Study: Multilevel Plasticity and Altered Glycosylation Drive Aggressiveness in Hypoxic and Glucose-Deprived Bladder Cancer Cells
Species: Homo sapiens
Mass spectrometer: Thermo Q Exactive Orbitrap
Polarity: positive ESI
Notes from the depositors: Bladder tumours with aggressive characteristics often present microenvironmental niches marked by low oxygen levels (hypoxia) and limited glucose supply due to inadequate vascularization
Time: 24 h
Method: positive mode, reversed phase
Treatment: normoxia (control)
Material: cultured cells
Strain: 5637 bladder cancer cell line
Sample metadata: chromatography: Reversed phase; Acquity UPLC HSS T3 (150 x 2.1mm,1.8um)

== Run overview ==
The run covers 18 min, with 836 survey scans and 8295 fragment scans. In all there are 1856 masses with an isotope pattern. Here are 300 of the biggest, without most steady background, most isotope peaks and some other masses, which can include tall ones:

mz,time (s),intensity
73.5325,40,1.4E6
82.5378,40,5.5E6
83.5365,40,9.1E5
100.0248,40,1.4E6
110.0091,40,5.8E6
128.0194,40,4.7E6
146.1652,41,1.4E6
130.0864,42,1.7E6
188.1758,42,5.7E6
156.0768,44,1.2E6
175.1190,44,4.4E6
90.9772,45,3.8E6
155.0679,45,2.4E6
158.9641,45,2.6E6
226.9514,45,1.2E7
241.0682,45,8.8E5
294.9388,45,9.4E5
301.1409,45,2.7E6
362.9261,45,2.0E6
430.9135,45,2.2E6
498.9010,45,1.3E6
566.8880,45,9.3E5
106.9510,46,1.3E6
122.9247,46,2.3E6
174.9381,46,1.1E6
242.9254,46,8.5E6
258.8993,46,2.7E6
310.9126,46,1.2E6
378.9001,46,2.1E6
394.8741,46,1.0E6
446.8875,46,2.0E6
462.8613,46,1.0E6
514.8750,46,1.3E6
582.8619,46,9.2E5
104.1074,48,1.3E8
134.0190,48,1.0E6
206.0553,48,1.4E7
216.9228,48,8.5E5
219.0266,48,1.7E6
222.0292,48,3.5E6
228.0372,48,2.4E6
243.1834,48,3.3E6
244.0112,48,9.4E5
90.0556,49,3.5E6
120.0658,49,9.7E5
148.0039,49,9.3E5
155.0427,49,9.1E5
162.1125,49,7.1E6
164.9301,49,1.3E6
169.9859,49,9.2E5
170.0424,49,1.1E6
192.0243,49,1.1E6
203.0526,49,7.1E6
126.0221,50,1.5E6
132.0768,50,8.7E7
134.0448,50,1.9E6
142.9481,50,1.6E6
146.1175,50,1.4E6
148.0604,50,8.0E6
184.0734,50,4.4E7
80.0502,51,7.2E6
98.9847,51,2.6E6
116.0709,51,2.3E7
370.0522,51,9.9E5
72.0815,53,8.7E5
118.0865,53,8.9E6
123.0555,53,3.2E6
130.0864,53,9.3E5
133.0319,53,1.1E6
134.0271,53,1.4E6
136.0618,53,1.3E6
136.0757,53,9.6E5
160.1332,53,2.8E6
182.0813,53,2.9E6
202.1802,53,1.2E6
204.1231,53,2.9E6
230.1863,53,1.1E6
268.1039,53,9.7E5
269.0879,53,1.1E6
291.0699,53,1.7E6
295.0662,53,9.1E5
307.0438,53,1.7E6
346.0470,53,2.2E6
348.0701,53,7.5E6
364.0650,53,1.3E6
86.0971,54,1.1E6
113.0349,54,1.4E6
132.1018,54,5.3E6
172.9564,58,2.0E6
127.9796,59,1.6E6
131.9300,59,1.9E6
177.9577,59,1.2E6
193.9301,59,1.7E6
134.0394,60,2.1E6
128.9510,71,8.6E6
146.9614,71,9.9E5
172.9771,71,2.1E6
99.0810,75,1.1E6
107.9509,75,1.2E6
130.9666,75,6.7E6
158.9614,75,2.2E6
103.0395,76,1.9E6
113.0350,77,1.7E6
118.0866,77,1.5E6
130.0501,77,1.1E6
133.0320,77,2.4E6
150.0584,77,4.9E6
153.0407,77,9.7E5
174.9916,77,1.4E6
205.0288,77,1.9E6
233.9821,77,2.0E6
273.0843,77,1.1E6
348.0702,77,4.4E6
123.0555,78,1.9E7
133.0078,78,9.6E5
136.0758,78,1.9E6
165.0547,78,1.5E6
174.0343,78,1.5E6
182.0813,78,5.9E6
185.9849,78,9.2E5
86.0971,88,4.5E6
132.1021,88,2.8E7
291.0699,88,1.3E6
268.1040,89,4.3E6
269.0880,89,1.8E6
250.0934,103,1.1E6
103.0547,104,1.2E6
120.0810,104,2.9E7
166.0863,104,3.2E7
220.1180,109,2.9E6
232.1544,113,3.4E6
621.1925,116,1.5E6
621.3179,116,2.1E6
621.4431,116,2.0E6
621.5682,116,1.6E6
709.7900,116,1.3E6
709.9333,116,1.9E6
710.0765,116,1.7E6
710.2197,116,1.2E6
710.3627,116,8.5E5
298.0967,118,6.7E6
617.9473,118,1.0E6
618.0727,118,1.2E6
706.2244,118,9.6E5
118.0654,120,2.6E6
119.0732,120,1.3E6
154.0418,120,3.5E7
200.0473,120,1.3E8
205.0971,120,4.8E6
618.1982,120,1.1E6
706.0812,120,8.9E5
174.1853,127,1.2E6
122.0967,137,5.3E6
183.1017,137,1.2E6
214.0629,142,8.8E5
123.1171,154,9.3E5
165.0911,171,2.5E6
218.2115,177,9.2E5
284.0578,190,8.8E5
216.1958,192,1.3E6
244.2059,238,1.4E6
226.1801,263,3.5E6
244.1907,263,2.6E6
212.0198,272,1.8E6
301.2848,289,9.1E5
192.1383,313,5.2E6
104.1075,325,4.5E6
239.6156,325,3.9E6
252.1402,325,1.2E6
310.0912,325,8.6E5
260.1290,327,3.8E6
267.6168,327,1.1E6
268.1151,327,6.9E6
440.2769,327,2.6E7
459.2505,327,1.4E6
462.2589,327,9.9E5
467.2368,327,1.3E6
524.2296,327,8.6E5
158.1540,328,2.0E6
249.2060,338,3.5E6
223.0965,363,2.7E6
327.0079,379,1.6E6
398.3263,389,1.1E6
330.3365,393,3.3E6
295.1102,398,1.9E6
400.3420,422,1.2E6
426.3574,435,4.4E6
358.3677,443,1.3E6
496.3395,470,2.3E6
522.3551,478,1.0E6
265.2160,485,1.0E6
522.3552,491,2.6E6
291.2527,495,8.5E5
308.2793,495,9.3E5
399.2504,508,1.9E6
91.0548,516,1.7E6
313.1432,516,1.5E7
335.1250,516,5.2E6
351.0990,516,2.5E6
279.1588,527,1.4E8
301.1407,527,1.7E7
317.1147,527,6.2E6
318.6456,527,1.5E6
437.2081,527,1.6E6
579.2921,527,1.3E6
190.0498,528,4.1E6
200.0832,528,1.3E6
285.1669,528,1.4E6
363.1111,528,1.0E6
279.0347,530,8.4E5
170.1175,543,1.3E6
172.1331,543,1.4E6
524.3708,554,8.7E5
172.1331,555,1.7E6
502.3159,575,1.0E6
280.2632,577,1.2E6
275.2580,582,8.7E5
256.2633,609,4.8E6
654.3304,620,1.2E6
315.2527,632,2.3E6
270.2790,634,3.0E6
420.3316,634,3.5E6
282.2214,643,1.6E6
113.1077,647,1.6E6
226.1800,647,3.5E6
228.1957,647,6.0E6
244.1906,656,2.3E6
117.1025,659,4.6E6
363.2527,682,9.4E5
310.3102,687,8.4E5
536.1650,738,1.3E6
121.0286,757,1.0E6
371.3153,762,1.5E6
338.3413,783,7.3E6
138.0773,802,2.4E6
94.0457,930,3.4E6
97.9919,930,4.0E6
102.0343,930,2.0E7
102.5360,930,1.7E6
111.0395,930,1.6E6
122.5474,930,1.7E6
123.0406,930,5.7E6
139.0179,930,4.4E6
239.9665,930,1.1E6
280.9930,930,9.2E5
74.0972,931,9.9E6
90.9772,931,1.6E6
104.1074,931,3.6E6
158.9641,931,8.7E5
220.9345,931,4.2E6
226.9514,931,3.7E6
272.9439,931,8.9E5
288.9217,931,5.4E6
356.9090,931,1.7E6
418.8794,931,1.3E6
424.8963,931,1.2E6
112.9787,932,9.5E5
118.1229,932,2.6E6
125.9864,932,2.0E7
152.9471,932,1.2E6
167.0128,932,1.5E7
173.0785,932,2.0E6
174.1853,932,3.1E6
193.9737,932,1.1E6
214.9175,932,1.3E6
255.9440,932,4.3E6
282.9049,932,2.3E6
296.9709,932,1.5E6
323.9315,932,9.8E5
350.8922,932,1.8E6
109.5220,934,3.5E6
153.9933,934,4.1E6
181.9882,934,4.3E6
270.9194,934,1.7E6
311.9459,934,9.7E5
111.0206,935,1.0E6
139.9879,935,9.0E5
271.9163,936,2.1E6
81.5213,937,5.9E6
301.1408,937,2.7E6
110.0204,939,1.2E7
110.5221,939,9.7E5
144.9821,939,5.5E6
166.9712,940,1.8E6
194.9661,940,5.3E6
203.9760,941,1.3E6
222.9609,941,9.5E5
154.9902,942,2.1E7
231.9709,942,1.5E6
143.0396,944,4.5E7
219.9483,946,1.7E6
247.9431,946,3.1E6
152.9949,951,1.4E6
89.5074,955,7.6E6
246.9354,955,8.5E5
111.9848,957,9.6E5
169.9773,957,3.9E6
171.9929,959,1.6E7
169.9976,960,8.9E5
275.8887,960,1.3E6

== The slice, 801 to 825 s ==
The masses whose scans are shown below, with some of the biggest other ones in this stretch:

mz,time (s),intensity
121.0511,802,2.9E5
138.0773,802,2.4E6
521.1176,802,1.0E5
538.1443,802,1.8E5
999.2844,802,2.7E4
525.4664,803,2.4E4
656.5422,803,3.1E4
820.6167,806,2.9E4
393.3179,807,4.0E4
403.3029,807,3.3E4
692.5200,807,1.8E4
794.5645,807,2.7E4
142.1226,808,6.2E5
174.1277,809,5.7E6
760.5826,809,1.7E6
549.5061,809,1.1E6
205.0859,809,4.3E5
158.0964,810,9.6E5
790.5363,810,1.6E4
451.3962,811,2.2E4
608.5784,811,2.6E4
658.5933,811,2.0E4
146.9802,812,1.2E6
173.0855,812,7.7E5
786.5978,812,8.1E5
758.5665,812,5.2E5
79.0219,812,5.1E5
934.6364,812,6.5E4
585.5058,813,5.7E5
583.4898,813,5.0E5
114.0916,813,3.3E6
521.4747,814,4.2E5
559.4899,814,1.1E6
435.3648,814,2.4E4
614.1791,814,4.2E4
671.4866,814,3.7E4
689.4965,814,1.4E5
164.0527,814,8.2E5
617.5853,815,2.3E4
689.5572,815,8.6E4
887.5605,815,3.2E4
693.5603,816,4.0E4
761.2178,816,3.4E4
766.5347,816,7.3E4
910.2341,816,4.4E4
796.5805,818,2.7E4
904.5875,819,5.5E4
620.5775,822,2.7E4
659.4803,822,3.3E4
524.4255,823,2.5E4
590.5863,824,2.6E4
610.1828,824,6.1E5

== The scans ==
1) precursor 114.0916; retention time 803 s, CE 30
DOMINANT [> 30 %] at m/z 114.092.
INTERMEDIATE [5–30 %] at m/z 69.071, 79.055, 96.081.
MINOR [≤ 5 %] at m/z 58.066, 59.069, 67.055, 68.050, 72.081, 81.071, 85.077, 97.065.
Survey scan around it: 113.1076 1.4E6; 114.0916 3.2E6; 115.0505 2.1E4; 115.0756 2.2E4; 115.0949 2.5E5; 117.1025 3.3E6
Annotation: [M+H]+, C6H11NO, O=C1CCCCCN1, Caprolactam [level 2] Could also be Cyclohexanone oxime (ON=C1CCCCC1).
Annotated peaks: 67.055 C5H7+ (CH5NO lost); 68.050 C4H6N+ (C2H6O lost); 69.071 C5H9+ (CH3NO lost); 72.081 C4H10N+ (C2H2O lost); 79.055 C6H7+ (H2O + NH3 lost); 96.081 C6H10N+ (H2O lost); 97.065 C6H9O+ (NH3 lost); 114.092 precursor

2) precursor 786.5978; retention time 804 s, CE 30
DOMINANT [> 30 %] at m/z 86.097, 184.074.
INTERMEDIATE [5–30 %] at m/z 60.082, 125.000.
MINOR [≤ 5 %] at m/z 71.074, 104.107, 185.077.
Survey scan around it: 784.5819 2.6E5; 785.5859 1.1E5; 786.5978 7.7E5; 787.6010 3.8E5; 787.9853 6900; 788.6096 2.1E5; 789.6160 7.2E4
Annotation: [M+H]+ of PC 36:2, C44H84NO8P (rule-based lipid annotation).
Annotated peaks: 60.082 C3H10N+; 86.097 C5H12N+; 125.000 C2H6O4P+; 184.074 C5H15NO4P+

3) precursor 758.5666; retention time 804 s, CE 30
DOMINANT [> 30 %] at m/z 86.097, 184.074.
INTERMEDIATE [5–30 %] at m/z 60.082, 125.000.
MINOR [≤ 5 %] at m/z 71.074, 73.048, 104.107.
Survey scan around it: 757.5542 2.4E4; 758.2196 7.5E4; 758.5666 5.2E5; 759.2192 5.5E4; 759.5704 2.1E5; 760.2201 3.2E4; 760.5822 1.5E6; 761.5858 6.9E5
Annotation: phosphatidylcholine; PC 34:2; C42H80NO8P; [M+H]+.
Annotated peaks: 60.082 C3H10N+; 86.097 C5H12N+; 125.000 C2H6O4P+; 184.074 C5H15NO4P+

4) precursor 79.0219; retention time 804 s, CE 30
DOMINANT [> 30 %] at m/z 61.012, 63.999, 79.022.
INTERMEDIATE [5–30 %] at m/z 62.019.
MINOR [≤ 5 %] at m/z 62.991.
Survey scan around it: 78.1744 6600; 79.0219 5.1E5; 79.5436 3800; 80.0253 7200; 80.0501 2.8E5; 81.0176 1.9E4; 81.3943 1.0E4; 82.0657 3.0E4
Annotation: Ion formula probably C2H7OS+.
Structure candidates for C2H6OS [M+H]+, most likely first: Dimethyl sulfoxide, C[S+](C)[O-] 41%; 2-Mercaptoethanol, OCCS 4%; something else 55%
Annotated peaks: 61.012 C2H5S+ (H2O lost); 79.022 precursor

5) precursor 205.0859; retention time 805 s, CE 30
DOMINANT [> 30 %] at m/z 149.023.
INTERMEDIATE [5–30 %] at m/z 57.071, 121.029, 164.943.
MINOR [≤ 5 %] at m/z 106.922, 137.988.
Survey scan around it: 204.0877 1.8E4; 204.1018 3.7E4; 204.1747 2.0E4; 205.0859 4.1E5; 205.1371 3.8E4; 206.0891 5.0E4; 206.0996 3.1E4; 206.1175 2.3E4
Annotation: Ion formula C12H13O3+; adduct and structure open. Class: Benzene and substituted derivatives.
Annotated peaks: 57.071 C4H9+; 121.029 C7H5O2+ (C5H8O lost); 149.023 C8H5O3+ (C4H8 lost)

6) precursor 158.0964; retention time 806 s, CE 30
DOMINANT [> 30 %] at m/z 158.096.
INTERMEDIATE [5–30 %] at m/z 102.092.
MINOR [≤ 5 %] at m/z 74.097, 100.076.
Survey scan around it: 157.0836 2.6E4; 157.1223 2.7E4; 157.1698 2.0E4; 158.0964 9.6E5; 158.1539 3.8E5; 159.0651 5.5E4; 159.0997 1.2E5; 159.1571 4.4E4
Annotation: Ion formula probably C11H12N+. A better scan would help confirm this.

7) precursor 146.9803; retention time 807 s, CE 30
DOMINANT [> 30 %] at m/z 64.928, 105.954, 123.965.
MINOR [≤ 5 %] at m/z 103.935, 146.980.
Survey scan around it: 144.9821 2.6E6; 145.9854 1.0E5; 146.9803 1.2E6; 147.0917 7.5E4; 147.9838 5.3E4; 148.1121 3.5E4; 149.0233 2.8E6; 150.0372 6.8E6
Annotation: Reads as inorganic or metal-containing ion.

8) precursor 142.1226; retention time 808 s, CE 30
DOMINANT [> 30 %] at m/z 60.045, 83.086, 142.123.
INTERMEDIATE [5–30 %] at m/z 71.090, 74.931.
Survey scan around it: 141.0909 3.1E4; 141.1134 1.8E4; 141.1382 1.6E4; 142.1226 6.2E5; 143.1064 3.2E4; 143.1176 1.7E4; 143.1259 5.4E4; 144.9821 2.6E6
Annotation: Ion formula C8H16NO+; adduct and structure open.
Structure candidates for C8H15NO [M+H]+, most likely first: N-Cyclohexylacetamide, CC(=O)NC1CCCCC1 47%; something else 53%
Annotated peaks: 60.045 C2H6NO+ (C6H10 lost); 83.086 C6H11+ (C2H5NO lost); 142.123 precursor

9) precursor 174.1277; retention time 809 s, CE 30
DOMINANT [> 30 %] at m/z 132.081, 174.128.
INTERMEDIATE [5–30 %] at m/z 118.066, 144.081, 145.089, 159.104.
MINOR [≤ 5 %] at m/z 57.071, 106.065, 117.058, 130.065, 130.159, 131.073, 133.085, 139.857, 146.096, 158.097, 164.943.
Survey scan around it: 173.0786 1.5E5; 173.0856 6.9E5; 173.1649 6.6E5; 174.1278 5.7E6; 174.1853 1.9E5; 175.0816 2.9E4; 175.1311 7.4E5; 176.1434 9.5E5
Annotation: Level 2: 2,2,4-Trimethyl-1,2-dihydroquinoline | C12H15N | [M+H]+ | CC1=CC(C)(C)Nc2ccccc21. Class: Organoheterocyclic compounds > Quinolines and derivatives.
Annotated peaks: 118.066 C8H8N+ (C4H8 lost); 132.081 C9H10N+ (C3H6 lost); 144.081 C10H10N+ (C2H6 lost); 145.089 C10H11N+•; 158.097 C11H12N+ (CH4 lost); 159.104 C11H13N+•; 174.128 precursor

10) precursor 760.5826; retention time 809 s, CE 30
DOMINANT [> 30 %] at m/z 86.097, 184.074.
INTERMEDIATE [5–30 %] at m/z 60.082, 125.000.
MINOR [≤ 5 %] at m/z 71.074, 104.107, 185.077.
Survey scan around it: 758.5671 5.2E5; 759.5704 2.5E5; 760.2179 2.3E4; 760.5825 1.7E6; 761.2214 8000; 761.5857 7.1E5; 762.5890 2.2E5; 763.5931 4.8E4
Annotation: [M+H]+ of PC 34:1, C42H82NO8P (rule-based lipid annotation). Only the total of carbons and double bonds is known.
Annotated peaks: 60.082 C3H10N+; 86.097 C5H12N+; 125.000 C2H6O4P+; 184.074 C5H15NO4P+

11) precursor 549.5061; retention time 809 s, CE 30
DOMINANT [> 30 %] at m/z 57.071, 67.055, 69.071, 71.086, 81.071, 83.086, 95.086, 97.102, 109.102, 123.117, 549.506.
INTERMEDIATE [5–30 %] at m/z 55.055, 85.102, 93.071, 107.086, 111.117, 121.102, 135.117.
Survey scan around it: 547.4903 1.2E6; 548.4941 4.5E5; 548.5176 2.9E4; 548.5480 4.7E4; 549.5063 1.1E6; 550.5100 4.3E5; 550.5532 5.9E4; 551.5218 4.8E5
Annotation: Fragments with one fitting formula: 135.117 C10H15+, 123.117 C9H15+, 121.102 C9H13+, 111.117 C8H15+, 109.102 C8H13+, 107.086 C8H11+, 97.102 C7H13+, 95.086 C7H11+, 93.071 C7H9+, 85.102 C6H13+, 83.086 C6H11+, 81.071 C6H9+, 71.086 C5H11+, 69.071 C5H9+, 67.055 C5H7+, 57.071 C4H9+, 55.055 C4H7+. Candidate ion formulas, none certain: C36H69OS+, score 0.17.

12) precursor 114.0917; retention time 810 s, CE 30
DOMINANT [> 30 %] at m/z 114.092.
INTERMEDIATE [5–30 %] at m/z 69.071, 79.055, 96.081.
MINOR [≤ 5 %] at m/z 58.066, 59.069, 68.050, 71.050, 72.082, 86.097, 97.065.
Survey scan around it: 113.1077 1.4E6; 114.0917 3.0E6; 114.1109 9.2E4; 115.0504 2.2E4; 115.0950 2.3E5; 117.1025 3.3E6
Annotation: Neutral formula C6H11NO ([M+H]+); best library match Caprolactam, SMILES O=C1CCCCCN1. The isomer Cyclohexanone oxime (ON=C1CCCCC1) fits about as well. (Organoheterocyclic compounds / Lactams).
Annotated peaks: 68.050 C4H6N+ (C2H6O lost); 69.071 C5H9+ (CH3NO lost); 72.082 C4H10N+ (C2H2O lost); 79.055 C6H7+ (H2O + NH3 lost); 86.097 C5H12N+ (CO lost); 96.081 C6H10N+ (H2O lost); 97.065 C6H9O+ (NH3 lost); 114.092 precursor

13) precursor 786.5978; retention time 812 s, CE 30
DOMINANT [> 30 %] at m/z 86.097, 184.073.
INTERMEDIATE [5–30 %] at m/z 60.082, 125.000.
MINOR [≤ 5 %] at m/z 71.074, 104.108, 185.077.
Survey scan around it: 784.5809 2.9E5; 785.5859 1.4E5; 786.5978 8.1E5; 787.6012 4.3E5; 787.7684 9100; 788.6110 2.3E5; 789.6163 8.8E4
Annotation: Lipid: PC 36:2 (C44H84NO8P, [M+H]+).
Annotated peaks: 60.082 C3H10N+; 86.097 C5H12N+; 125.000 C2H6O4P+; 184.073 C5H15NO4P+

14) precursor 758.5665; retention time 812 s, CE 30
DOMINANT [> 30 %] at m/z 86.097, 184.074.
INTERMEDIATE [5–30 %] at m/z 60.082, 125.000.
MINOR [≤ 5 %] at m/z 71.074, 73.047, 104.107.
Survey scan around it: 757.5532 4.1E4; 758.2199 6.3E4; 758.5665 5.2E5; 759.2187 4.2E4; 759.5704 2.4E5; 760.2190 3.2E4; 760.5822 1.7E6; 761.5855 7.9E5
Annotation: [M+H]+ of PC 34:2, C42H80NO8P (rule-based lipid annotation). Only the total of carbons and double bonds is known.
Annotated peaks: 60.082 C3H10N+; 86.097 C5H12N+; 125.000 C2H6O4P+; 184.074 C5H15NO4P+

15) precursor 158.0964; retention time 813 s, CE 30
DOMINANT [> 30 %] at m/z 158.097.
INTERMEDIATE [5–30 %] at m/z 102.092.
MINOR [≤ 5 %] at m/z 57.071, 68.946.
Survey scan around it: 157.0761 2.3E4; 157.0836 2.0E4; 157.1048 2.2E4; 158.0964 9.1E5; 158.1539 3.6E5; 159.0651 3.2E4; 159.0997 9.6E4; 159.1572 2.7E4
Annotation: Ion formula C11H12N+; adduct and structure open. May be an in-source fragment.

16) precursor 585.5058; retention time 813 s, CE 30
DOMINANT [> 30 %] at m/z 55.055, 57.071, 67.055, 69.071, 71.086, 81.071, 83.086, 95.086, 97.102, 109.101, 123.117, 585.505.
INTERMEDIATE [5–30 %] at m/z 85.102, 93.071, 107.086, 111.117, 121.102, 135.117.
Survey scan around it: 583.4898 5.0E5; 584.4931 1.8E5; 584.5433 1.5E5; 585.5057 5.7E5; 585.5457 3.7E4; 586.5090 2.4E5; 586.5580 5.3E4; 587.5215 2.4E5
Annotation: Candidate ion formulas, none certain: C39H69OS+, score 0.85. Top candidate: [M+H]+ of C39H68OS. Assuming C39H69OS+: assigned ions: 135.117 C10H15+, 123.117 C9H15+, 121.102 C9H13+, 111.117 C8H15+, 109.101 C8H13+, 107.086 C8H11+, 97.102 C7H13+, 95.086 C7H11+, 93.071 C7H9+, 85.102 C6H13+, 83.086 C6H11+, 81.071 C6H9+, 71.086 C5H11+, 69.071 C5H9+, 67.055 C5H7+, 57.071 C4H9+, 55.055 C4H7+.

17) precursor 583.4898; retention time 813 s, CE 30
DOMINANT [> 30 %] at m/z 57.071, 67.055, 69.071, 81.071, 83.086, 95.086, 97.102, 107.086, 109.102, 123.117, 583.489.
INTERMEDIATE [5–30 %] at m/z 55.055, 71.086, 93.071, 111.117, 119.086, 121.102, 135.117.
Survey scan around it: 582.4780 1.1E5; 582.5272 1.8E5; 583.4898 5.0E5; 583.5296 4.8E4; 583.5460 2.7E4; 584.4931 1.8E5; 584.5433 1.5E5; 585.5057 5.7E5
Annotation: Fragments with one fitting formula: 135.117 C10H15+, 123.117 C9H15+, 121.102 C9H13+, 119.086 C9H11+, 111.117 C8H15+, 109.102 C8H13+, 107.086 C8H11+, 97.102 C7H13+, 95.086 C7H11+, 93.071 C7H9+, 83.086 C6H11+, 81.071 C6H9+, 71.086 C5H11+, 69.071 C5H9+, 67.055 C5H7+, 57.071 C4H9+, 55.055 C4H7+.

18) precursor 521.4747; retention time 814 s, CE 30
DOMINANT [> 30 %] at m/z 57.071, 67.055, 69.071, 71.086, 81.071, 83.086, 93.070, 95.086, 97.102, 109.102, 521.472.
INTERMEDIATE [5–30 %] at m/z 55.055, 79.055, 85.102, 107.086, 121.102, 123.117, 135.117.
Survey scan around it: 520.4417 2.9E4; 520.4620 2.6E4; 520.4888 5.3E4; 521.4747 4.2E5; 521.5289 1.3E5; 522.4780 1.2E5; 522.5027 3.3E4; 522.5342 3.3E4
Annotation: Fragments with one fitting formula: 135.117 C10H15+, 123.117 C9H15+, 121.102 C9H13+, 109.102 C8H13+, 107.086 C8H11+, 97.102 C7H13+, 95.086 C7H11+, 93.070 C7H9+, 85.102 C6H13+, 83.086 C6H11+, 81.071 C6H9+, 79.055 C6H7+, 71.086 C5H11+, 69.071 C5H9+, 67.055 C5H7+, 57.071 C4H9+, 55.055 C4H7+. Candidate ion formulas, none certain: C34H65OS+, score 0.16.

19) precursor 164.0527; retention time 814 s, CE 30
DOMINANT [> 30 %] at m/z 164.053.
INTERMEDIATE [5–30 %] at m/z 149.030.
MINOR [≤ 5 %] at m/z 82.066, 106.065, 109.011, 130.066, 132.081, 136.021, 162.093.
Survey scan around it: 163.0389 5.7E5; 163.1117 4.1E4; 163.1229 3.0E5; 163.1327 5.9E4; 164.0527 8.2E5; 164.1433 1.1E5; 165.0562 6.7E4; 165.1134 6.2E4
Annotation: Likely formula C9H9NS ([M+H]+, ion C9H10NS+).
Structure candidates for C9H9NS [M+H]+, most likely first: 2-ethyl-1,3-benzothiazole, CCc1nc2ccccc2s1 21%; something else 79%
Annotated peaks: 82.066 C5H8N+ (C4H2S lost); 106.065 C7H8N+ (C2H2S lost); 109.011 C6H5S+ (C3H5N lost); 130.066 C9H8N+ (H2S lost); 132.081 C9H10N+ (S lost); 136.021 C7H6NS+ (C2H4 lost); 149.030 C8H7NS+•; 164.053 precursor

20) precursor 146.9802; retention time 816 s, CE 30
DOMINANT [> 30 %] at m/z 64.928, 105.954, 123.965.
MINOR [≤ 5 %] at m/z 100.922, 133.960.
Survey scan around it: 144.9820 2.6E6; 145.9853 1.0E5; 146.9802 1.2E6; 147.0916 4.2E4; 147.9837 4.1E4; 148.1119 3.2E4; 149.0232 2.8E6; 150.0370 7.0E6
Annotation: Reads as inorganic or metal-containing ion.

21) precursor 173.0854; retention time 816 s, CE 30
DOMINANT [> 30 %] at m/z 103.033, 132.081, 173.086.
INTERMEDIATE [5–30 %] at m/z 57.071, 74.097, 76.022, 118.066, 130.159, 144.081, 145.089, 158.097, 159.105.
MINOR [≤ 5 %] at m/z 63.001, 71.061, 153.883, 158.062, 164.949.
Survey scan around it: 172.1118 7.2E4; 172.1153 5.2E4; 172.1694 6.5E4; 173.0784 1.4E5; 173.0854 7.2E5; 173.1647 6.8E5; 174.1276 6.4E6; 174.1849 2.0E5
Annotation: Ion formula probably C6H13N4S+. The spectrum may be mixed.

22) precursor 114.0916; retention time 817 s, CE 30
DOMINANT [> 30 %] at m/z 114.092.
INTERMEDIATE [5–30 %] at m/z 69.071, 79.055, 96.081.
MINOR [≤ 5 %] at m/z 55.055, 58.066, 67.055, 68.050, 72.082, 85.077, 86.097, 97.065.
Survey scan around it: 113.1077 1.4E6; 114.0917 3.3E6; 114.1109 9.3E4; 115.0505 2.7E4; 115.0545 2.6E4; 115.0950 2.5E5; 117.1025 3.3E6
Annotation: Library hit: Caprolactam; C6H11NO; [M+H]+; O=C1CCCCCN1. The isomer Cyclohexanone oxime (ON=C1CCCCC1) fits about as well.
Annotated peaks: 67.055 C5H7+ (CH5NO lost); 68.050 C4H6N+ (C2H6O lost); 69.071 C5H9+ (CH3NO lost); 72.082 C4H10N+ (C2H2O lost); 79.055 C6H7+ (H2O + NH3 lost); 86.097 C5H12N+ (CO lost); 96.081 C6H10N+ (H2O lost); 97.065 C6H9O+ (NH3 lost); 114.092 precursor

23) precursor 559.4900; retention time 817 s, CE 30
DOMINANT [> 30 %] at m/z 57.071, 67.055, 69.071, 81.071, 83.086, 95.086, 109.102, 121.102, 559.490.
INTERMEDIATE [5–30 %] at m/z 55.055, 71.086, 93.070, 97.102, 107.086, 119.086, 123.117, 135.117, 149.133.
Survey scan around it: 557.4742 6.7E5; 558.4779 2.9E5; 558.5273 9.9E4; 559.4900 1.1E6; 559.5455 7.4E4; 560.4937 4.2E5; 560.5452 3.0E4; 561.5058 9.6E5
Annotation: Fragments with one fitting formula: 149.133 C11H17+, 135.117 C10H15+, 123.117 C9H15+, 121.102 C9H13+, 119.086 C9H11+, 109.102 C8H13+, 107.086 C8H11+, 97.102 C7H13+, 95.086 C7H11+, 93.070 C7H9+, 83.086 C6H11+, 81.071 C6H9+, 71.086 C5H11+, 69.071 C5H9+, 67.055 C5H7+, 57.071 C4H9+, 55.055 C4H7+. Candidate ion formulas, none certain: C40H63O+, score 0.45.

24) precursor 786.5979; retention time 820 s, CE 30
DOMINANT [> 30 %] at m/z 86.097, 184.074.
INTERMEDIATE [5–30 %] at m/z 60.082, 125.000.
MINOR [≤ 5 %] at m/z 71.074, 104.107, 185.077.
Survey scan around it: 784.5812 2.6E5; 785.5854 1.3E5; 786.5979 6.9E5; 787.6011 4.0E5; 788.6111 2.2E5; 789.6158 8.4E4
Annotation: [M+H]+ of PC 36:2, C44H84NO8P (rule-based lipid annotation). Sum composition; the individual chains are not resolved.
Annotated peaks: 60.082 C3H10N+; 86.097 C5H12N+; 125.000 C2H6O4P+; 184.074 C5H15NO4P+

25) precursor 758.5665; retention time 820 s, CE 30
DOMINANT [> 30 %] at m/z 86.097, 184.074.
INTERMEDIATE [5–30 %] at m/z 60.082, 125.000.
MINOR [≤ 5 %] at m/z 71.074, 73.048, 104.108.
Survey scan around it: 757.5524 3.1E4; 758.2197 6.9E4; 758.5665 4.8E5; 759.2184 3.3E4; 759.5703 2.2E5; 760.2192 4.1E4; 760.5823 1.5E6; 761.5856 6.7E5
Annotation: Level 3: PC 34:2 | C42H80NO8P | [M+H]+. Only the total of carbons and double bonds is known.
Annotated peaks: 60.082 C3H10N+; 86.097 C5H12N+; 125.000 C2H6O4P+; 184.074 C5H15NO4P+

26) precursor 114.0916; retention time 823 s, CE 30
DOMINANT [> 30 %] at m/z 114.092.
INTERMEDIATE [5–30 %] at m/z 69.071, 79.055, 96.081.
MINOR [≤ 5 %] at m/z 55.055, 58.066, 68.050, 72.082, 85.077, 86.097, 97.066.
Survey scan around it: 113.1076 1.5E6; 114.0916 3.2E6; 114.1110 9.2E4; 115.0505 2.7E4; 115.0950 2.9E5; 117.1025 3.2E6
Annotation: [M+H]+, C6H11NO, O=C1CCCCCN1, Caprolactam [level 2] Could also be Cyclohexanone oxime (ON=C1CCCCC1). Belongs to Lactams.
Annotated peaks: 68.050 C4H6N+ (C2H6O lost); 69.071 C5H9+ (CH3NO lost); 72.082 C4H10N+ (C2H2O lost); 79.055 C6H7+ (H2O + NH3 lost); 86.097 C5H12N+ (CO lost); 96.081 C6H10N+ (H2O lost); 97.066 C6H9O+ (NH3 lost); 114.092 precursor

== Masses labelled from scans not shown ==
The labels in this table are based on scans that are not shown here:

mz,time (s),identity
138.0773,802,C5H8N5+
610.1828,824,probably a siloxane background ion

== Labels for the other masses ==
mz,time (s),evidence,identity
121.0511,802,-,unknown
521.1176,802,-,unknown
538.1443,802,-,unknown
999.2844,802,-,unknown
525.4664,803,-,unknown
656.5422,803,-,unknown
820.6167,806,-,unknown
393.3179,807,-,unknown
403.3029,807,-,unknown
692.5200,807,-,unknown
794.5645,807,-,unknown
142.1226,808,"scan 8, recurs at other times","C8H16NO+ (perhaps background, or a peak's tail)"
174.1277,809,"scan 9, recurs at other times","putatively 2,2,4-Trimethyl-1,2-dihydroquinoline, C12H15N [M+H]+, usually a lab contaminant (perhaps background, or a peak's tail)"
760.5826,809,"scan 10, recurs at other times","PC 34:1, C42H82NO8P [M+H]+ (perhaps background, or a peak's tail)"
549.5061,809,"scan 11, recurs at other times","unknown (perhaps background, or a peak's tail)"
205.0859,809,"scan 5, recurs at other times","C12H13O3+ (perhaps background, or a peak's tail)"
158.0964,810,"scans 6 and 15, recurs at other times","tentatively C11H12N+ (perhaps background, or a peak's tail)"
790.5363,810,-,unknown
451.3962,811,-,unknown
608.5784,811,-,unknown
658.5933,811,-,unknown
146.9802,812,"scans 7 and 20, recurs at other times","probably an inorganic or metal-containing ion (perhaps background, or a peak's tail)"
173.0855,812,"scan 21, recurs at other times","tentatively C6H13N4S+ (the spectrum may be mixed) (perhaps background, or a peak's tail)"
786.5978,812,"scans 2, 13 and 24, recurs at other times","PC 36:2, C44H84NO8P [M+H]+ (perhaps background, or a peak's tail)"
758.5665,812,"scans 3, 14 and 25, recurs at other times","PC 34:2, C42H80NO8P [M+H]+ (perhaps background, or a peak's tail)"
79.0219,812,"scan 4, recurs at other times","tentatively C2H7OS+ (perhaps background, or a peak's tail)"
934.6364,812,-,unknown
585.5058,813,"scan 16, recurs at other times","unknown (perhaps background, or a peak's tail)"
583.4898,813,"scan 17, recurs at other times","unknown (perhaps background, or a peak's tail)"
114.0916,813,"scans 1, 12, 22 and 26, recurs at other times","putatively Caprolactam or an isomer, C6H11NO [M+H]+, usually a lab contaminant (perhaps background, or a peak's tail)"
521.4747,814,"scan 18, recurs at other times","unknown (perhaps background, or a peak's tail)"
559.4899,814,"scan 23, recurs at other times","unknown (perhaps background, or a peak's tail)"
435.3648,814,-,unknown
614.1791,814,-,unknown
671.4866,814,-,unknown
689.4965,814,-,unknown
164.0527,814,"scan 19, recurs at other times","probably C9H9NS [M+H]+ (perhaps background, or a peak's tail)"
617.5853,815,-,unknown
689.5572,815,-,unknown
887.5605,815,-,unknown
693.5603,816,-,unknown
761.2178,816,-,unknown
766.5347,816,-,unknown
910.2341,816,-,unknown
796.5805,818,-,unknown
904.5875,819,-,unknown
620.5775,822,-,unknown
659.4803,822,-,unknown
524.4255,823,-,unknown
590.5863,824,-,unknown